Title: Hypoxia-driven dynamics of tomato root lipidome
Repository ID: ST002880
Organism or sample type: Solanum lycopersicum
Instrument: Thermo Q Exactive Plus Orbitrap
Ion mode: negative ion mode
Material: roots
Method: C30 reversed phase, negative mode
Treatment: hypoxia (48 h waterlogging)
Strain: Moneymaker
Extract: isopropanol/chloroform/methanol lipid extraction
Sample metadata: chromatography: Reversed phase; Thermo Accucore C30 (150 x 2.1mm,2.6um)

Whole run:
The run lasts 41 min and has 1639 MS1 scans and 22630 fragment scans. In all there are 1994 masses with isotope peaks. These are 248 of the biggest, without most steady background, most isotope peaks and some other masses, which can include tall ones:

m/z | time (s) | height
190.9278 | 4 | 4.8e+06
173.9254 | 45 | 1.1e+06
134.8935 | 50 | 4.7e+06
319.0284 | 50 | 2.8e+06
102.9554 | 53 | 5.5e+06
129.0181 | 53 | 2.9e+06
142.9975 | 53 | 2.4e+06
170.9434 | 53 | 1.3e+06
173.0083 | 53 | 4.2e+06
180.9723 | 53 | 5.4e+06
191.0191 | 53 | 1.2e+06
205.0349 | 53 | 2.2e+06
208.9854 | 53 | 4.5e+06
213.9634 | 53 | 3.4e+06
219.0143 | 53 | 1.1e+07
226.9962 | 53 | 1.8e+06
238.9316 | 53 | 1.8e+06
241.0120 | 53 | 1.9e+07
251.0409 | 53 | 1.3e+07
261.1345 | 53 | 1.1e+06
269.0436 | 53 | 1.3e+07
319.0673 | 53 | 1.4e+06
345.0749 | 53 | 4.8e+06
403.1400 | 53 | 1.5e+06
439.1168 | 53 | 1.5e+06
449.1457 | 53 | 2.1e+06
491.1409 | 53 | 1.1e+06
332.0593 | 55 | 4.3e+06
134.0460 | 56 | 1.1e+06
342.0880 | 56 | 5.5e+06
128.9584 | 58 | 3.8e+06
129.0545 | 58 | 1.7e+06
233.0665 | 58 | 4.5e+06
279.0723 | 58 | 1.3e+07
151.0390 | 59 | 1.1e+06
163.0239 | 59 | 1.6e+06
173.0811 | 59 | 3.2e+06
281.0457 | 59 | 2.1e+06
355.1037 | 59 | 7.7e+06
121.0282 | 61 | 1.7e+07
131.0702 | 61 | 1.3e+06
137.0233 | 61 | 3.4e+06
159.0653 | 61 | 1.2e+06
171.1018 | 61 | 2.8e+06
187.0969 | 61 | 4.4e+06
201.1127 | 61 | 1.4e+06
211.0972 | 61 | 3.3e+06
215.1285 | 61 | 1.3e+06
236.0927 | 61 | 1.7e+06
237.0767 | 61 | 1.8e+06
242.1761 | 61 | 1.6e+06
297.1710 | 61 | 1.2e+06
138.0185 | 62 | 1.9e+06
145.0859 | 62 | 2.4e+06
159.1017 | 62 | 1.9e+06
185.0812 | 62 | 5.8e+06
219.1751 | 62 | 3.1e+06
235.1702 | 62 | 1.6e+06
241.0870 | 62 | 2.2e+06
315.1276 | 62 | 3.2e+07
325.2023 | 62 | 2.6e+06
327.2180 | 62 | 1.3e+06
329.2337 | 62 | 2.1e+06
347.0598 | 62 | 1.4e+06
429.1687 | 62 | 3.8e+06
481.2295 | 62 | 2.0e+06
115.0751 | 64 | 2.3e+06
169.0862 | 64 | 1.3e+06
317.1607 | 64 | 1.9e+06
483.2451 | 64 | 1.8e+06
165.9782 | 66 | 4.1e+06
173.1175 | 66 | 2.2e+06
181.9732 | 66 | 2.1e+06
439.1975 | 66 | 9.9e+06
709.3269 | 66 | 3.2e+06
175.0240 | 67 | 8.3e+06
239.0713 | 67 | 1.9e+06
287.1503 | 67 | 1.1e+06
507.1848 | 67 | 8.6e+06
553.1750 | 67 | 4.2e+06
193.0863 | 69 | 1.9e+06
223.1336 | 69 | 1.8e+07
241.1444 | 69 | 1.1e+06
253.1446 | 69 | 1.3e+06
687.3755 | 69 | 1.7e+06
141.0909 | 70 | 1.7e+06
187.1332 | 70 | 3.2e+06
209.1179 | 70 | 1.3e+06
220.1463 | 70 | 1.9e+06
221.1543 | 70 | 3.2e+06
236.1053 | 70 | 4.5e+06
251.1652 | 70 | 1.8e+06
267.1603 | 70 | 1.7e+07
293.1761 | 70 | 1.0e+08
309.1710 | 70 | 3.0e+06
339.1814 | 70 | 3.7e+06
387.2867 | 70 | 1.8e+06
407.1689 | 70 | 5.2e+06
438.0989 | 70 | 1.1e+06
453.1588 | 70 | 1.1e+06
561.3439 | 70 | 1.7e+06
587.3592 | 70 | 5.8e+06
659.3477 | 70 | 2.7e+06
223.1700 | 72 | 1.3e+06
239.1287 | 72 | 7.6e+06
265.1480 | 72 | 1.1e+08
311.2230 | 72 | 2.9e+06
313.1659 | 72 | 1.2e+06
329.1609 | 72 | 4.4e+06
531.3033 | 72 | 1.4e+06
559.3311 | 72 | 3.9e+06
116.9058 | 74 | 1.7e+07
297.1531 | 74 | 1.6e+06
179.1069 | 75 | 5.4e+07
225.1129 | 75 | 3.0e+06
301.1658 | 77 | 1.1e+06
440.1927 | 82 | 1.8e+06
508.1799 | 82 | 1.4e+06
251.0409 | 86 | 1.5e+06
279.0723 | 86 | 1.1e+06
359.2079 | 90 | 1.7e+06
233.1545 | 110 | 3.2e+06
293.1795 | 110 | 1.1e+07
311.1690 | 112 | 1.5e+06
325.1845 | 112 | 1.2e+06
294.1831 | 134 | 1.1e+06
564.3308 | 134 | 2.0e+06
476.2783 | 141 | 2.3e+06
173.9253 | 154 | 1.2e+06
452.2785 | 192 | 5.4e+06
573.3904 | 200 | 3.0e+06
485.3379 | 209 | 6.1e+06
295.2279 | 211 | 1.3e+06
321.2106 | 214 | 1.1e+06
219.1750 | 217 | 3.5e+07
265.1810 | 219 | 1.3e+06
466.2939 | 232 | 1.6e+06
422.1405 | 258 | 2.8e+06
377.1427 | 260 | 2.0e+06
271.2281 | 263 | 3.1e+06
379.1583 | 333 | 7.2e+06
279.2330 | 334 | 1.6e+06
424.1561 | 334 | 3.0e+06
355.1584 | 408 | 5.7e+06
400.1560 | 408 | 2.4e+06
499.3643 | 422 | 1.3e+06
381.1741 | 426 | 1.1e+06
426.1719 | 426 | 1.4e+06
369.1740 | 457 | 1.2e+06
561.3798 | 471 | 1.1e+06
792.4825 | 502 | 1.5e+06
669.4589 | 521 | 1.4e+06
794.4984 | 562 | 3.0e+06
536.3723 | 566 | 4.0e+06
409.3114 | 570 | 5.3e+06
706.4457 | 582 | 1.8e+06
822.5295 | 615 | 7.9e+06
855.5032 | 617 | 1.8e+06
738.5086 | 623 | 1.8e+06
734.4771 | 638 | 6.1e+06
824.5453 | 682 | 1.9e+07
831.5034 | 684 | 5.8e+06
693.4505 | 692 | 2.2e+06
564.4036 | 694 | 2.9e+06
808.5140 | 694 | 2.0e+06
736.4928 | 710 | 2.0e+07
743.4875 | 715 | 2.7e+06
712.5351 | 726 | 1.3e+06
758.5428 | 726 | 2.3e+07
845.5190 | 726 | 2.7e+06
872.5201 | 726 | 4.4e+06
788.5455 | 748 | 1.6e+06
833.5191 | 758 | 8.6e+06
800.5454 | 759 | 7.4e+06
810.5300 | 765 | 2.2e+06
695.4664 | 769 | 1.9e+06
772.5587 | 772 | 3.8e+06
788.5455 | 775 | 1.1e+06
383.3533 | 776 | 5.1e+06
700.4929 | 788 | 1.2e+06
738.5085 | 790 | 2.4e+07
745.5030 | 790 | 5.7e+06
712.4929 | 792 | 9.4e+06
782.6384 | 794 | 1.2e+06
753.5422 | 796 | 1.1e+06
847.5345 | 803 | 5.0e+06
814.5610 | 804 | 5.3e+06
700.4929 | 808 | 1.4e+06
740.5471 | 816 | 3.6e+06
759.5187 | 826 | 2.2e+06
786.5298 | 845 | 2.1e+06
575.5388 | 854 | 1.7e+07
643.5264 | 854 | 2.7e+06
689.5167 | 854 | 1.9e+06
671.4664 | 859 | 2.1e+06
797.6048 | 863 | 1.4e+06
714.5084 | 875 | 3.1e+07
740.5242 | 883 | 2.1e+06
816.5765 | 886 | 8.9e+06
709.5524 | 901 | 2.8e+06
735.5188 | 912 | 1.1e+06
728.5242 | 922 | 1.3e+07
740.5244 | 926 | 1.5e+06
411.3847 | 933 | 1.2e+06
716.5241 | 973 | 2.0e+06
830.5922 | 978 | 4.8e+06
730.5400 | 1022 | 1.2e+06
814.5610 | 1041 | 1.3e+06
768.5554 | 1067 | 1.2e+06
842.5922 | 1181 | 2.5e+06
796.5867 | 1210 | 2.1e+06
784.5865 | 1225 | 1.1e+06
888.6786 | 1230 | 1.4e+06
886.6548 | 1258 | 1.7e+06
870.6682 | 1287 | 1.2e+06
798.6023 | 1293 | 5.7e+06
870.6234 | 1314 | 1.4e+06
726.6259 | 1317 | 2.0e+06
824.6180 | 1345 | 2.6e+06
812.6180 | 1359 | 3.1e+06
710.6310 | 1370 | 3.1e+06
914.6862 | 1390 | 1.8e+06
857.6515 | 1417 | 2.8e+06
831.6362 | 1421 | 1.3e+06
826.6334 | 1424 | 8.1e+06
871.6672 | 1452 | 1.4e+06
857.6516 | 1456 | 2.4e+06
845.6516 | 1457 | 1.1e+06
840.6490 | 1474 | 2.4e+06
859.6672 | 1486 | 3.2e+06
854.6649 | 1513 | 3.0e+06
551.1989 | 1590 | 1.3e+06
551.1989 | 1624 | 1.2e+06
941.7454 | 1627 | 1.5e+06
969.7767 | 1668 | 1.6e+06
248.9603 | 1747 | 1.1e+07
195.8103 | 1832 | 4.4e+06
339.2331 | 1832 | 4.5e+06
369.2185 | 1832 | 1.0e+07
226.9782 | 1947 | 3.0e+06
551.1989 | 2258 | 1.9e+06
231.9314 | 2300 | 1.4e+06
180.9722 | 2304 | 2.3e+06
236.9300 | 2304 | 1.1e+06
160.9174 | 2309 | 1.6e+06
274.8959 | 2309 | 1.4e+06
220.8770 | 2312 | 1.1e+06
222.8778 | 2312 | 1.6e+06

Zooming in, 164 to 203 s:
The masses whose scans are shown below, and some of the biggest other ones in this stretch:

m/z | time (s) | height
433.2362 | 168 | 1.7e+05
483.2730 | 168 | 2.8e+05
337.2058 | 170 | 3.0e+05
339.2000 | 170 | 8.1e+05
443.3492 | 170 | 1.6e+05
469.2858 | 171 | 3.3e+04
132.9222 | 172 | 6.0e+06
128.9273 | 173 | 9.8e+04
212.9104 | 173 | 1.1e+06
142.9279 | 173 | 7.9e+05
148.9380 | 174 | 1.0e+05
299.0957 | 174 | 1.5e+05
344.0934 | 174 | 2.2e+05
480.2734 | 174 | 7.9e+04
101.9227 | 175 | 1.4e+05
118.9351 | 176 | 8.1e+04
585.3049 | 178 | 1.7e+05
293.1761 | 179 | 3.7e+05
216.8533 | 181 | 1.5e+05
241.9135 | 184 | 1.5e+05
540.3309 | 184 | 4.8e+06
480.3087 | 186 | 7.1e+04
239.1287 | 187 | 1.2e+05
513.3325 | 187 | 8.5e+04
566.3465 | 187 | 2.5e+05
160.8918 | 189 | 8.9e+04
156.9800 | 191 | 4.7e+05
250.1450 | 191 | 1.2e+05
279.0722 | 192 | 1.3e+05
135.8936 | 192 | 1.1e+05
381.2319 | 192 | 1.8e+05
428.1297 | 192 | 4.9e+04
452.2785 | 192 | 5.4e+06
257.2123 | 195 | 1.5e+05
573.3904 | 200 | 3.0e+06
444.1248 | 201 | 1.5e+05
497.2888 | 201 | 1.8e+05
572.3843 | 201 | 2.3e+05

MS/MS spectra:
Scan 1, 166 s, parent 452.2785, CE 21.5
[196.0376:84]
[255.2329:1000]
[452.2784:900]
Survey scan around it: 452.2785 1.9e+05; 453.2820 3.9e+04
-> lysophosphatidylethanolamine; LPE 16:0; C21H44NO7P; [M-H]-.
Assigned peaks:
  452.2784 = precursor
  255.2329 = C16H31O2-
  196.0376 = C5H11NO5P-

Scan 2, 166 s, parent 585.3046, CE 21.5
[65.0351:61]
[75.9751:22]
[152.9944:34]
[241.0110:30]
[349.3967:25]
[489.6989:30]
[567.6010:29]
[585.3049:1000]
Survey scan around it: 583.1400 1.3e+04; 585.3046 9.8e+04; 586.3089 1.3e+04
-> Tentative composition C26H50O12P-. This scan alone may not settle the call.

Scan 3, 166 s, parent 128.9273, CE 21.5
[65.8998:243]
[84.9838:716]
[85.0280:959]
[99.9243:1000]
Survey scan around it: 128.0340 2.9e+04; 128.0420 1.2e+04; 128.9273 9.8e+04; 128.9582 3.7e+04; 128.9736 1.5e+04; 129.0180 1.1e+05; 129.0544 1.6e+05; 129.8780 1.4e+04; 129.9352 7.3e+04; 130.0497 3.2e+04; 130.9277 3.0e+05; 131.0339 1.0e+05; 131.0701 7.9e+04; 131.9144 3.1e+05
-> Likely inorganic or metal-containing ion. This scan alone may not settle the call. (p = 0.78) The spectrum may be mixed.

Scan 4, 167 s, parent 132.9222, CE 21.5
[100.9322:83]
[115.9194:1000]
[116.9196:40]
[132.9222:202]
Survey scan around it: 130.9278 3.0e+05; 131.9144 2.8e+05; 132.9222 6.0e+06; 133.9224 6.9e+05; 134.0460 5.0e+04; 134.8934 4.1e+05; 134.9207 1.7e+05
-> Likely inorganic or metal-containing ion. This scan alone may not settle the call. (p = 0.77)

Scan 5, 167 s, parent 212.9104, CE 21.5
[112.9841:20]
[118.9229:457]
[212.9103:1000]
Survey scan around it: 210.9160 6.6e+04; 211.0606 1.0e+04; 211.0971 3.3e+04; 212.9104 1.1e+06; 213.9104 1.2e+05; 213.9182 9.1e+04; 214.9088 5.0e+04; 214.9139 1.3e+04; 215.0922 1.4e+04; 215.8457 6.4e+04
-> Likely inorganic or metal-containing ion. (p = 0.80)

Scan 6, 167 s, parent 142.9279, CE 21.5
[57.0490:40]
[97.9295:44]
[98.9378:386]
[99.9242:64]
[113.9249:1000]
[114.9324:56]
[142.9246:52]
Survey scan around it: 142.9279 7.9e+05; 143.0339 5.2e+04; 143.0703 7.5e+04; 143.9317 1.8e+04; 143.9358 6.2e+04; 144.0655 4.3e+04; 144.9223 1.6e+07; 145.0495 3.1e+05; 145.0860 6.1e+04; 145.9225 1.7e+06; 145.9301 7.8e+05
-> Likely inorganic or metal-containing ion. (p = 0.80)

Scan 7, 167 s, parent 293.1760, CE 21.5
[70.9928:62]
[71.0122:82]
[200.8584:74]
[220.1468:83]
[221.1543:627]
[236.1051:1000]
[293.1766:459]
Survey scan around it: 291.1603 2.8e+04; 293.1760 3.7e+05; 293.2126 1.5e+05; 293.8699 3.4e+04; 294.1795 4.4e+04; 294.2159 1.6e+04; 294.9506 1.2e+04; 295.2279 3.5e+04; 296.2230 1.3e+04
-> Ion C17H25O4-, likely [M-H]- of C17H26O4; structure open. (p = 0.98).
Assigned peaks:
  293.1766 = precursor
  236.1051 = C13H16O4-•
  221.1543 = C14H21O2-
Possible structures for C17H26O4 [M-H]- (probability):
  CC(C)(C)C1=CC(O)(CCC(=O)O)C=C(C(C)(C)C)C1=O (0.36)
  CCOC(=O)C1=CC(O)(C(C)(C)C)C(=O)C(C(C)(C)C)=C1 (0.04)
  (3,5-ditert-butyl-4-hydroxyphenyl) 3-hydroxypropanoate, CC(C)(C)c1cc(OC(=O)CCO)cc(C(C)(C)C)c1O (0.04)
  something else (0.56)

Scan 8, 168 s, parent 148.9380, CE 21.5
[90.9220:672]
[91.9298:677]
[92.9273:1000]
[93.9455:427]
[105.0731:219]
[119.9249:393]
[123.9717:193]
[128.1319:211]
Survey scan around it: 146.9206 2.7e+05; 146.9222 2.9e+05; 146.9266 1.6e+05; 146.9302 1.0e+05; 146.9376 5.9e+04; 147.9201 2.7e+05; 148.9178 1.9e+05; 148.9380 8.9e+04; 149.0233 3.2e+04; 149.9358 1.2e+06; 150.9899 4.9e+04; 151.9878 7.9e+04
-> Likely inorganic or metal-containing ion. (p = 0.80) The spectrum may be mixed.

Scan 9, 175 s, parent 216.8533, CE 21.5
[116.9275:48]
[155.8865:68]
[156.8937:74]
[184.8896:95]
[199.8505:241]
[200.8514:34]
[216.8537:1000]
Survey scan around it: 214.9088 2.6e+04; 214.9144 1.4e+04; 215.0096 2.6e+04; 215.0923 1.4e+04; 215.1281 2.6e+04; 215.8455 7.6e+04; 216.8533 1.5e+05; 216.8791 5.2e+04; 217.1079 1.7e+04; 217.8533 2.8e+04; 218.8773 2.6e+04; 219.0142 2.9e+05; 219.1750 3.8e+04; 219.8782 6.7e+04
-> Likely inorganic or metal-containing ion. (p = 0.80)

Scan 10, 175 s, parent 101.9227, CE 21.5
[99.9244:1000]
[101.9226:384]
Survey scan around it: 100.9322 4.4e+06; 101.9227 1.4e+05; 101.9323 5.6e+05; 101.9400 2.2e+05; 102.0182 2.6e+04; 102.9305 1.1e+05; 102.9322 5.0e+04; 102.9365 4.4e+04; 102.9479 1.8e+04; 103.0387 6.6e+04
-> Likely inorganic or metal-containing ion. This scan alone may not settle the call. (p = 0.78) The spectrum may be mixed.

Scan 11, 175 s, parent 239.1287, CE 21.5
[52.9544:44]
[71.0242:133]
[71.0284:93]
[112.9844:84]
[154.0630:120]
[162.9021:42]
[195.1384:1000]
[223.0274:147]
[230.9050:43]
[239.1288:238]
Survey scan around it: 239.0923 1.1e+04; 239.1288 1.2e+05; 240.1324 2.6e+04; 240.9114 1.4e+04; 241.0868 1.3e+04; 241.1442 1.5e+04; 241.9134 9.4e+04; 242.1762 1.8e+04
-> Ion C13H19O4-, likely [M-H]- of C13H20O4; structure open. This scan alone may not settle the call. (p = 0.92).
Assigned peaks:
  239.1288 = precursor
  195.1384 = C12H19O2-
  154.0630 = C8H10O3-•
Possible structures for C13H20O4 [M-H]- (probability):
  CC(C)CC(=O)C1=C(O)C(CC(C)C)OC1=O (0.06)
  CC(C)(C)C(=O)C1(O)OC(=O)C=C1C(C)(C)C (in silico) (0.06)
  something else (0.88)

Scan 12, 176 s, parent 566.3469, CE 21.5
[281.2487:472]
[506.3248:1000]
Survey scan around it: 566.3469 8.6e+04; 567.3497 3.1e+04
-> Lipid: LPC 18:1 (C26H52NO7P, [M+HCOO]-).
Assigned peaks:
  506.3248 = C25H49NO7P-
  281.2487 = C18H33O2-

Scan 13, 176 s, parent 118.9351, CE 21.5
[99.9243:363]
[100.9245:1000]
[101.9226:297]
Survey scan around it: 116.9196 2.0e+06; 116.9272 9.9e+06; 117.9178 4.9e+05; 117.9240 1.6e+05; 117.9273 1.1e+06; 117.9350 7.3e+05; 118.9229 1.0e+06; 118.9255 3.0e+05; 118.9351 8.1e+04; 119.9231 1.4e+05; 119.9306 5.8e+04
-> Likely inorganic or metal-containing ion. This scan alone may not settle the call. (p = 0.78) The spectrum may be mixed.

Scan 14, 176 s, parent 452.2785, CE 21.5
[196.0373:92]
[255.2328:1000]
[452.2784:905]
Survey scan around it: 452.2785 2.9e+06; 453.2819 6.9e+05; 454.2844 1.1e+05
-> Probably LPE 16:0, C21H44NO7P, as [M-H]-. (p = 0.78).
Assigned peaks:
  452.2784 = precursor
  255.2328 = C16H31O2-
  196.0373 = C5H11NO5P-

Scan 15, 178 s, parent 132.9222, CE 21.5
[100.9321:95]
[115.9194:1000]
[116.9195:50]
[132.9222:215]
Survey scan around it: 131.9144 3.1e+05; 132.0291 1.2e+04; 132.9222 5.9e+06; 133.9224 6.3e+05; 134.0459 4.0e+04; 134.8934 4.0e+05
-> Likely inorganic or metal-containing ion. This scan alone may not settle the call. (p = 0.78)

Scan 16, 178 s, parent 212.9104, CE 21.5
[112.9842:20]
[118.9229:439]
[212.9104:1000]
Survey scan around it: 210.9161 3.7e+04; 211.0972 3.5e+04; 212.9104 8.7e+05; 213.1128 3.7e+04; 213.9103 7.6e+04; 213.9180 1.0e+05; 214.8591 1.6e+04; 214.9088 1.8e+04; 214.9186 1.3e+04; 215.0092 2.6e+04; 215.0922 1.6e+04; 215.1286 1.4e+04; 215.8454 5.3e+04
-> Likely inorganic or metal-containing ion. (p = 0.80)

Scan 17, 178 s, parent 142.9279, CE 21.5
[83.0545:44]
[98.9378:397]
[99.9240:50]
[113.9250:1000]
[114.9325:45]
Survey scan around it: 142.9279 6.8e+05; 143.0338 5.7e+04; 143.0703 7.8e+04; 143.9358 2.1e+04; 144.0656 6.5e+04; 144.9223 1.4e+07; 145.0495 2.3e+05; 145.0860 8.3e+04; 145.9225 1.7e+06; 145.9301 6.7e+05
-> Likely inorganic or metal-containing ion. (p = 0.80)

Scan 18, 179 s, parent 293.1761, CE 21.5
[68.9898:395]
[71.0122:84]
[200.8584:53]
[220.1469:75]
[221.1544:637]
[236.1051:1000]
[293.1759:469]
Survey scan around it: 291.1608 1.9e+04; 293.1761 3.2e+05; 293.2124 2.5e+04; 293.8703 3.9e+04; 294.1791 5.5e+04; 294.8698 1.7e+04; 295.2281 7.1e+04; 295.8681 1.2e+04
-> Ion C17H25O4-, likely [M-H]- of C17H26O4; structure open. (p = 0.96).
Assigned peaks:
  293.1759 = precursor
  236.1051 = C13H16O4-•
  221.1544 = C14H21O2-
Possible structures for C17H26O4 [M-H]- (probability):
  CC(C)(C)C1=CC(O)(CCC(=O)O)C=C(C(C)(C)C)C1=O (0.36)
  CCOC(=O)C1=CC(O)(C(C)(C)C)C(=O)C(C(C)(C)C)=C1 (0.04)
  (3,5-ditert-butyl-4-hydroxyphenyl) 3-hydroxypropanoate, CC(C)(C)c1cc(OC(=O)CCO)cc(C(C)(C)C)c1O (0.04)
  something else (0.56)

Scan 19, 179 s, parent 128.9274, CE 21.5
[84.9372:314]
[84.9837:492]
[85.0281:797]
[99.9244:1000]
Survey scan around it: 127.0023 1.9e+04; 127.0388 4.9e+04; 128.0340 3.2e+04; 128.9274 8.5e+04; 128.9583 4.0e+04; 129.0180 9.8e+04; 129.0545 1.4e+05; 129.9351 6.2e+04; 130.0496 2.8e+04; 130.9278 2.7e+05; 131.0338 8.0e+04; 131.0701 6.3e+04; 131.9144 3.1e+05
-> Likely inorganic or metal-containing ion. (p = 0.80) The spectrum may be mixed.

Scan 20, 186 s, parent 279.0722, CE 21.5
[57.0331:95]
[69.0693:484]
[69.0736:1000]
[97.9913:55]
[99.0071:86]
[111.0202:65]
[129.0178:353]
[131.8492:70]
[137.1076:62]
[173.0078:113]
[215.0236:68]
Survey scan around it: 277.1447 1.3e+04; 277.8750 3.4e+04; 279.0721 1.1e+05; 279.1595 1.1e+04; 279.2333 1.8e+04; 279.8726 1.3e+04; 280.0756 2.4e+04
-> The ion is C10H15O9-. This scan alone may not settle the call. Much of the strong signal is not assigned to this ion.

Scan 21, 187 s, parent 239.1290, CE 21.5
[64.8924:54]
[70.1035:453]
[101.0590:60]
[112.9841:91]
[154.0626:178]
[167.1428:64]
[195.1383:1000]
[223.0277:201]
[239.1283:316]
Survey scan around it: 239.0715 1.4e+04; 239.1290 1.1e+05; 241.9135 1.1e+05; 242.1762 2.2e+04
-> Neutral losses: CO2 to 195.1383.

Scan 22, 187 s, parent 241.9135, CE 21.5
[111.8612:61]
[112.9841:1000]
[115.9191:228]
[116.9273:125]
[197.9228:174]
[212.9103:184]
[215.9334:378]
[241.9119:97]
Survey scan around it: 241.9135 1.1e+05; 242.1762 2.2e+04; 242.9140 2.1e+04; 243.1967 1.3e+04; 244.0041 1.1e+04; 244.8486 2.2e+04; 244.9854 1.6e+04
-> Likely inorganic or metal-containing ion. (p = 0.80)

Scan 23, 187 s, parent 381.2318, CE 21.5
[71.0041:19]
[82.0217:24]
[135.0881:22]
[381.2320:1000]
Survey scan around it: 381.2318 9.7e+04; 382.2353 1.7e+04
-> Tentative composition C18H37O6S-. This ion alone may not settle the call.

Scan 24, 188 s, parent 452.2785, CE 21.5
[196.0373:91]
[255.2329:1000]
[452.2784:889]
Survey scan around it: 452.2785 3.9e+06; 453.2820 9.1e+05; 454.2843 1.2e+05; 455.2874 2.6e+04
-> Probably LPE 16:0, C21H44NO7P, as [M-H]-. (p = 0.78).
Assigned peaks:
  452.2784 = precursor
  255.2329 = C16H31O2-
  196.0373 = C5H11NO5P-

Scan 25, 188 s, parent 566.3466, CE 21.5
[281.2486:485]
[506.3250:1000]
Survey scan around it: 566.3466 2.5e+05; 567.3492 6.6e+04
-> Lipid: LPC 18:1 (C26H52NO7P, [M+HCOO]-).
Assigned peaks:
  506.3250 = C25H49NO7P-
  281.2486 = C18H33O2-

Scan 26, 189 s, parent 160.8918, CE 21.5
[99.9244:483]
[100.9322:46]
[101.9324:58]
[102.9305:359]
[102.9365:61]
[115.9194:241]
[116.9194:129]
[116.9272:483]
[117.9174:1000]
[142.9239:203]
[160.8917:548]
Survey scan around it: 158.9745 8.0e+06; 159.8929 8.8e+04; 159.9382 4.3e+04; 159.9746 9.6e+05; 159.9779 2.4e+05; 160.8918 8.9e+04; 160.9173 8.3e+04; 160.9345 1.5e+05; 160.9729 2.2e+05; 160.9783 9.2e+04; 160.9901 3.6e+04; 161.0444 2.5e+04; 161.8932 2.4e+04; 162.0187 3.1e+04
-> Likely inorganic or metal-containing ion. (p = 0.80) The spectrum may be mixed.

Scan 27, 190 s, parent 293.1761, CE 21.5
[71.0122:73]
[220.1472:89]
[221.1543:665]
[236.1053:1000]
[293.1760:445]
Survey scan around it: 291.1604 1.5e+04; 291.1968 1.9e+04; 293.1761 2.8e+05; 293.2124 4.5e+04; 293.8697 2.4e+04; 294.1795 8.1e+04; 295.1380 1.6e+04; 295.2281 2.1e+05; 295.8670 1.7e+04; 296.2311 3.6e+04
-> Ion C17H25O4-, likely [M-H]- of C17H26O4; structure open. (p = 0.99).
Assigned peaks:
  293.1760 = precursor
  236.1053 = C13H16O4-•
  221.1543 = C14H21O2-
Possible structures for C17H26O4 [M-H]- (probability):
  CC(C)(C)C1=CC(O)(CCC(=O)O)C=C(C(C)(C)C)C1=O (0.37)
  CCOC(=O)C1=CC(O)(C(C)(C)C)C(=O)C(C(C)(C)C)=C1 (0.04)
  (3,5-ditert-butyl-4-hydroxyphenyl) 3-hydroxypropanoate, CC(C)(C)c1cc(OC(=O)CCO)cc(C(C)(C)C)c1O (0.04)
  something else (0.55)

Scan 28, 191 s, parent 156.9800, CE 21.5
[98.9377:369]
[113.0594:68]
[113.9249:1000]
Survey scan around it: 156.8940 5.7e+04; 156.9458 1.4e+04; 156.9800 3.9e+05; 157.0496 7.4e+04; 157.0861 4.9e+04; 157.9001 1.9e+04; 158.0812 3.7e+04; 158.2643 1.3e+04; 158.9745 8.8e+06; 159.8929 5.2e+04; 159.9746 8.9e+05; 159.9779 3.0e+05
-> Likely inorganic or metal-containing ion. (p = 0.80)

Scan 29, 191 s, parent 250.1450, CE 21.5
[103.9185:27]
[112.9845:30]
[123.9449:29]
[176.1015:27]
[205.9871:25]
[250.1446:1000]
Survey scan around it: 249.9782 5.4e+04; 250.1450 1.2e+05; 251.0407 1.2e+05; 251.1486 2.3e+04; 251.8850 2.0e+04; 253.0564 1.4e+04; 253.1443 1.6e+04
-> Likely inorganic or metal-containing ion. This scan alone may not settle the call. (p = 0.78)

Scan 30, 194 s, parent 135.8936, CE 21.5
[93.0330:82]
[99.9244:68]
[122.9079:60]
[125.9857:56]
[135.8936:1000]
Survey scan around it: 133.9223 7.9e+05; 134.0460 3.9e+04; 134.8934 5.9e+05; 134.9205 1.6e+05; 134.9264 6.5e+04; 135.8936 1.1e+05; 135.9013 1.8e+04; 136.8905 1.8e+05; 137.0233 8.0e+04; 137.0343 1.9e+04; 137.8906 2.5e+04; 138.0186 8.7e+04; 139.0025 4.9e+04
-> Likely inorganic or metal-containing ion. (p = 0.65)

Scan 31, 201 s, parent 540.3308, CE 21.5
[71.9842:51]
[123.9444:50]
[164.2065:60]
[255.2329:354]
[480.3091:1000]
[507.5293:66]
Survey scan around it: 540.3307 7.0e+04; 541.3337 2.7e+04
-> Fragments are those of a lysophosphatidylcholine. Mass fits LPC 16:0, C24H50NO7P, as [M+HCOO]-.
Assigned peaks:
  480.3091 = C23H47NO7P-
  255.2329 = C16H31O2-

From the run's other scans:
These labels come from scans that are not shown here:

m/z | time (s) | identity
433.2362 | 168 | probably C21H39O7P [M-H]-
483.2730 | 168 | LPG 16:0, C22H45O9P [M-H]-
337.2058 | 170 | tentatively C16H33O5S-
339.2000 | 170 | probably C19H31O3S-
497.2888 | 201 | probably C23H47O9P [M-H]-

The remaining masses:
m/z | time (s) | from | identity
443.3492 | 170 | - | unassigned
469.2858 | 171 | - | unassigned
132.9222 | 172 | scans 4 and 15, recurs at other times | probably an inorganic or metal-containing ion (perhaps background, or a peak's tail)
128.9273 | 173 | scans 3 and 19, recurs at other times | probably an inorganic or metal-containing ion (perhaps background, or a peak's tail)
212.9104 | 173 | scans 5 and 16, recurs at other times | probably an inorganic or metal-containing ion (perhaps background, or a peak's tail)
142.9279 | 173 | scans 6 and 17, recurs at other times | probably an inorganic or metal-containing ion (perhaps background, or a peak's tail)
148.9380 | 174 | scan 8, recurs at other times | probably an inorganic or metal-containing ion (perhaps background, or a peak's tail)
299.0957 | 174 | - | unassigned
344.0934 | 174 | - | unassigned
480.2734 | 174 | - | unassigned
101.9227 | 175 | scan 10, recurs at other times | probably an inorganic or metal-containing ion (perhaps background, or a peak's tail)
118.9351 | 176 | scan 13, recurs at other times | probably an inorganic or metal-containing ion (perhaps background, or a peak's tail)
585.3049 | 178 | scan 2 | tentatively C26H50O12P-
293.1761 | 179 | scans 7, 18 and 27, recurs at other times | probably C17H26O4 [M-H]- (perhaps background, or a peak's tail)
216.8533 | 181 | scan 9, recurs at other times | probably an inorganic or metal-containing ion (perhaps background, or a peak's tail)
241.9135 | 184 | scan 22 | probably an inorganic or metal-containing ion
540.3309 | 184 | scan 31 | LPC 16:0, C24H50NO7P [M+HCOO]-
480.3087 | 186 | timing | probably an in-source fragment of the molecule that gives 540.3309 (LPC 16:0)
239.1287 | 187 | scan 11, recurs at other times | probably C13H20O4 [M-H]- (perhaps background, or a peak's tail)
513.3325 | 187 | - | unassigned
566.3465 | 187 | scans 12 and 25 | LPC 18:1, C26H52NO7P [M+HCOO]-
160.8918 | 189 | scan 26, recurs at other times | probably an inorganic or metal-containing ion (perhaps background, or a peak's tail)
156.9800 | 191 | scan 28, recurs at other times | probably an inorganic or metal-containing ion (perhaps background, or a peak's tail)
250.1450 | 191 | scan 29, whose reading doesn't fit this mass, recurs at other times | unassigned (perhaps background, or a peak's tail)
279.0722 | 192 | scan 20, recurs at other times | probably C10H15O9- (the spectrum may be mixed) (perhaps background, or a peak's tail)
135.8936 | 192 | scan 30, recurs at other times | probably an inorganic or metal-containing ion (perhaps background, or a peak's tail)
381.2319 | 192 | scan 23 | tentatively C18H37O6S-
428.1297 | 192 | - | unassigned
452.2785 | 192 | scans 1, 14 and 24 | LPE 16:0, C21H44NO7P [M-H]-
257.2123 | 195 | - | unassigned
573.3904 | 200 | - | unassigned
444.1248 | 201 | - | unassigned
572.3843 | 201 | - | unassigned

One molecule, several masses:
- At 184 s, 2 masses probably come from one molecule, LPC 16:0 (C24H50NO7P): 540.3309 [M+HCOO]- and 480.3087 fragment.